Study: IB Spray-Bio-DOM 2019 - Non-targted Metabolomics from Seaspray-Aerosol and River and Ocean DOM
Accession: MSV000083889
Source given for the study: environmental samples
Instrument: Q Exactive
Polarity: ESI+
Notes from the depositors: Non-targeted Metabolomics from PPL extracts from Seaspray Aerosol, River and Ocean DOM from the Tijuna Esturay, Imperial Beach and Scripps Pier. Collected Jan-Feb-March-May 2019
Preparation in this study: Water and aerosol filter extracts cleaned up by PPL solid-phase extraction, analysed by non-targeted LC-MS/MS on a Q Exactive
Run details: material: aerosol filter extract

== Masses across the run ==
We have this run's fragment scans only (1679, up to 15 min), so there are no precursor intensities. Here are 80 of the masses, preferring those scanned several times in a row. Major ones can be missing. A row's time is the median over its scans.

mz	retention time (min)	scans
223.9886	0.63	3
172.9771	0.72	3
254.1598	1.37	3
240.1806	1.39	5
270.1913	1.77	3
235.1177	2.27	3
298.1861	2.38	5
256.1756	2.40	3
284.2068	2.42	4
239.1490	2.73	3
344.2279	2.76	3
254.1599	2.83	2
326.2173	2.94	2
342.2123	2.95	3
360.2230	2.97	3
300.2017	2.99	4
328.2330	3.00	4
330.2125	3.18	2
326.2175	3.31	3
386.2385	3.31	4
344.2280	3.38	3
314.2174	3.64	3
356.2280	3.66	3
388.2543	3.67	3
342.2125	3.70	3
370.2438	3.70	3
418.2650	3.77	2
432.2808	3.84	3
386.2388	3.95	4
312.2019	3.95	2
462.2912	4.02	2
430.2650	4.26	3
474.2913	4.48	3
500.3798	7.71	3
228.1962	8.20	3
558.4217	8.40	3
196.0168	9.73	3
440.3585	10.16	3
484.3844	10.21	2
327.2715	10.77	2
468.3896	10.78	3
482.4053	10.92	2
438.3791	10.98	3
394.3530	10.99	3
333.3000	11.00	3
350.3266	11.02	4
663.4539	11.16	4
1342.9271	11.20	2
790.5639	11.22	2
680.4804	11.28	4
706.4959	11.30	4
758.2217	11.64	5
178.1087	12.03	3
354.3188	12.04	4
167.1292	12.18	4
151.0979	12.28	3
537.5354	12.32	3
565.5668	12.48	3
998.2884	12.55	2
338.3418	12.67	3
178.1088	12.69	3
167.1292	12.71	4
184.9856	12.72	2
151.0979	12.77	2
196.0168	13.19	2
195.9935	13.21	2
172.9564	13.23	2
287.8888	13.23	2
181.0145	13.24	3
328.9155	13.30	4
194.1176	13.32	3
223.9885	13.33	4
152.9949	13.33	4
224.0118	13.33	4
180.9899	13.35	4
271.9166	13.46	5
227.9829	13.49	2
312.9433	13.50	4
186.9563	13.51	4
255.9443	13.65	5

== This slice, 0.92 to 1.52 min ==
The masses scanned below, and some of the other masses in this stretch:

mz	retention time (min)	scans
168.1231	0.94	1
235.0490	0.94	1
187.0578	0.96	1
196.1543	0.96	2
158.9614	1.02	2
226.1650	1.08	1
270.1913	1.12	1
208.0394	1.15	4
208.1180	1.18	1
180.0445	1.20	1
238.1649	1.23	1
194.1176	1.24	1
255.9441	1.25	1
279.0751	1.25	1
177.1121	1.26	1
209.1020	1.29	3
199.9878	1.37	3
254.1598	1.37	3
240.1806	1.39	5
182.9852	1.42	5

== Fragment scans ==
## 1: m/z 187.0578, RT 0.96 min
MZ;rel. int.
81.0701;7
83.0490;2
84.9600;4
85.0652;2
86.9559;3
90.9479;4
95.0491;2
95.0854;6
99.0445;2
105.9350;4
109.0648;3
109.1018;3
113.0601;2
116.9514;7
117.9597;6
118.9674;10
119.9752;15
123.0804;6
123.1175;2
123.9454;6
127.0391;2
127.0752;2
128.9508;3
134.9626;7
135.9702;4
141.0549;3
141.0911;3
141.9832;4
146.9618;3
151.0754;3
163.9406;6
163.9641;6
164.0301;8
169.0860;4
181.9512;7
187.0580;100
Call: Best ion formula, uncertain: C6H12NaO5+. A better scan would help confirm this.

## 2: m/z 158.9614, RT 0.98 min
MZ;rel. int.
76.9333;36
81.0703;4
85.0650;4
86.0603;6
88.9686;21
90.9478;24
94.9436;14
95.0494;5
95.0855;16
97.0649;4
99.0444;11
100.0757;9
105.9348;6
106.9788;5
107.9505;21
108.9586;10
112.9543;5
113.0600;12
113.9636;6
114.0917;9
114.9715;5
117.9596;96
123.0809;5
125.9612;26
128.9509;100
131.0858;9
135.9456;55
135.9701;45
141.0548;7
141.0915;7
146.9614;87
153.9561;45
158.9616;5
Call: Likely salt cluster ion. Confidence 0.80.

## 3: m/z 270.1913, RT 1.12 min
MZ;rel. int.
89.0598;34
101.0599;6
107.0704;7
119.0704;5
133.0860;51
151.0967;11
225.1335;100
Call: Best ion formula, uncertain: C11H28NO6+. Confidence 0.51.
Peak assignments:
- 225.1335 C9H21O6+
- 151.0967 C6H15O4+
- 133.0860 C6H13O3+
- 119.0704 C5H11O3+
- 107.0704 C4H11O3+
- 101.0599 C5H9O2+
- 89.0598 C4H9O2+

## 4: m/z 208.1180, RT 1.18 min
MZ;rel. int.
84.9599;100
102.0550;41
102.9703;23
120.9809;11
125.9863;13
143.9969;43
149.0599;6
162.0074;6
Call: Best ion formula, uncertain: C8H18NO5+. Another ion of the same compound would help confirm this. Much of the strong signal is not assigned to this ion.

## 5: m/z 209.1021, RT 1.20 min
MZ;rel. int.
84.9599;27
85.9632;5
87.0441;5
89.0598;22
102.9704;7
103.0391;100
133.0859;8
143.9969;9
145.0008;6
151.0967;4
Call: Likely formula C8H16O6 ([M+H]+, ion C8H17O6+). Confidence 0.94.
Structure candidates for C8H16O6 [M+H]+, most likely first:
- 2-[2-(2-hydroxyethoxy)ethoxy]ethyl 2-hydroxyacetate, O=C(CO)OCCOCCOCCO (14%)
- not listed (86%)
Peak assignments:
- 151.0967 C6H15O4+
- 133.0859 C6H13O3+
- 103.0391 C4H7O3+
- 89.0598 C4H9O2+
- 87.0441 C4H7O2+

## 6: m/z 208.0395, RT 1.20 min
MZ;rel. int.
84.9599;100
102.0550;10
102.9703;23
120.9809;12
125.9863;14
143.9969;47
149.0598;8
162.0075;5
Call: Probably not a sample metabolite as such: calcium adduct ion, CaC7H10N3O2+. Confidence 0.80.

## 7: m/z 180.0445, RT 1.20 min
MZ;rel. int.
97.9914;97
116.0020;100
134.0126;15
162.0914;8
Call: Probably not a sample metabolite as such: calcium adduct ion, CaC6H10N3O+. Confidence 0.90.

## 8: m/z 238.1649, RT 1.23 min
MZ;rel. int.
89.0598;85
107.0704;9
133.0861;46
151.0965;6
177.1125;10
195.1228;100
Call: The ion is C10H24NO5+. Confidence 0.99.
Peak assignments:
- 195.1228 C8H19O5+
- 177.1125 C8H17O4+
- 151.0965 C6H15O4+
- 133.0861 C6H13O3+
- 107.0704 C4H11O3+
- 89.0598 C4H9O2+

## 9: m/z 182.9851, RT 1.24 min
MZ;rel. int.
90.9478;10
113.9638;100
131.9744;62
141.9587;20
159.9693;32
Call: Likely inorganic or metal-containing ion. A better scan would help confirm this. Confidence 0.78.

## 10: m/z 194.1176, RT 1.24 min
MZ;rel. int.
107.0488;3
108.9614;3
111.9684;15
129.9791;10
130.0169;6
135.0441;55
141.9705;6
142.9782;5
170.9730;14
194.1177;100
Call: The ion is C11H16NO2+. Confidence 0.96.
Structure candidates for C11H16NO2 [M]+, most likely first:
- (4-carboxyphenyl)methyl-trimethylazanium, C[N+](C)(C)Cc1ccc(C(=O)O)cc1 (29%)
- not listed (71%)
Peak assignments:
- 194.1177 C11H16NO2+ precursor
- 135.0441 C8H7O2+
- 107.0488 C7H7O+

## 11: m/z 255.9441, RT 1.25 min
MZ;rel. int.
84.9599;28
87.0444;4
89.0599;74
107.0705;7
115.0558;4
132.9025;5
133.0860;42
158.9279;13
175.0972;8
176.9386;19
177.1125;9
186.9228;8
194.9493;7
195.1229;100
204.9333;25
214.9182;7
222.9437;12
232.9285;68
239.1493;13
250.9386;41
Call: Likely inorganic or metal-containing ion. Confidence 0.80.

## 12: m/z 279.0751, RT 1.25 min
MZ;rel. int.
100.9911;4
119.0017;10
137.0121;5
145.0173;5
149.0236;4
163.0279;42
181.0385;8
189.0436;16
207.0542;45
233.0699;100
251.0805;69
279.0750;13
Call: Likely metal adduct ion. Confidence 0.60.

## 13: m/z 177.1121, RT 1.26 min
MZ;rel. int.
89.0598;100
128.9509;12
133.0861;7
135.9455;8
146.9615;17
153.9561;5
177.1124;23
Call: The ion is C8H17O4+. Confidence 0.98.
Peak assignments:
- 177.1124 C8H17O4+ precursor
- 133.0861 C6H13O3+
- 89.0598 C4H9O2+

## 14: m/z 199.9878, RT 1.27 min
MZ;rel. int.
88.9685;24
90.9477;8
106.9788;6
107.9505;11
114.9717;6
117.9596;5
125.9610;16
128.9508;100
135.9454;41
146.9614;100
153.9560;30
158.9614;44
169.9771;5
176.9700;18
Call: Likely inorganic or metal-containing ion. Confidence 0.80.

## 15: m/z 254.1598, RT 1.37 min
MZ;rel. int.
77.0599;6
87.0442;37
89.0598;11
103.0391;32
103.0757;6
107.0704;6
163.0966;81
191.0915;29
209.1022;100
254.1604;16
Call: Likely formula C10H20O6 ([M+NH4]+, ion C10H24NO6+). Confidence 0.96.
Structure candidates for C10H20O6 [M+NH4]+, most likely first:
- ethyl 2-[2-[2-(2-hydroxyethoxy)ethoxy]ethoxy]acetate, CCOC(=O)COCCOCCOCCO (23%)
- not listed (77%)
Peak assignments:
- 254.1604 C10H24NO6+ precursor
- 209.1022 C8H17O6+
- 191.0915 C8H15O5+
- 163.0966 C7H15O4+
- 107.0704 C4H11O3+
- 103.0757 C5H11O2+
- 103.0391 C4H7O3+
- 89.0598 C4H9O2+
- 87.0442 C4H7O2+
- 77.0599 C3H9O2+

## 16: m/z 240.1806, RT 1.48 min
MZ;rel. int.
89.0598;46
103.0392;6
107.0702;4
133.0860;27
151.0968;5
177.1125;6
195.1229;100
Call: Likely 3,6,9,12-Tetraoxatetradecan-1-ol, CCOCCOCCOCCOCCO (C10H22O5, [M+NH4]+). Confidence 0.73.
Structure candidates for C10H22O5 [M+NH4]+, most likely first:
- 3,6,9,12-Tetraoxatetradecan-1-ol, CCOCCOCCOCCOCCO (73%)
- not listed (27%)
Peak assignments:
- 195.1229 C8H19O5+
- 177.1125 C8H17O4+
- 151.0968 C6H15O4+
- 107.0702 C4H11O3+
- 103.0392 C4H7O3+
- 89.0598 C4H9O2+

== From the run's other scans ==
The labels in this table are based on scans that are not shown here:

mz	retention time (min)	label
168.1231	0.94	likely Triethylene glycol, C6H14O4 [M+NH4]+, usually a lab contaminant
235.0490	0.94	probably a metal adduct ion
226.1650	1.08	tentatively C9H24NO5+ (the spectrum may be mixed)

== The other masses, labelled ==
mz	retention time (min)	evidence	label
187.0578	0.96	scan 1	tentatively C6H12NaO5+
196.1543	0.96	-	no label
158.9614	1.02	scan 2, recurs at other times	probably a salt cluster ion (perhaps background, or a peak's tail)
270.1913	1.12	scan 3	tentatively C11H28NO6+
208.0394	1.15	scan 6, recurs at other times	probably a calcium adduct ion (perhaps background, or a peak's tail)
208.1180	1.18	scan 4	tentatively C8H18NO5+ (the spectrum may be mixed)
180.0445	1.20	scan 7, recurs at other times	probably a calcium adduct ion (perhaps background, or a peak's tail)
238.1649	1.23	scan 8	C10H24NO5+
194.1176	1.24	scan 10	C11H16NO2+
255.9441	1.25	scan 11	probably an inorganic or metal-containing ion
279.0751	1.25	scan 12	probably a metal adduct ion
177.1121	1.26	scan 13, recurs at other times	C8H17O4+ (perhaps background, or a peak's tail)
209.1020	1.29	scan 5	probably C8H16O6 [M+H]+
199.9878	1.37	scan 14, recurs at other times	probably an inorganic or metal-containing ion (perhaps background, or a peak's tail)
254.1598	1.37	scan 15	probably C10H20O6 [M+NH4]+
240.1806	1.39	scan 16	likely 3,6,9,12-Tetraoxatetradecan-1-ol, C10H22O5 [M+NH4]+, usually a lab contaminant
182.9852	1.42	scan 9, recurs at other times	probably an inorganic or metal-containing ion (perhaps background, or a peak's tail)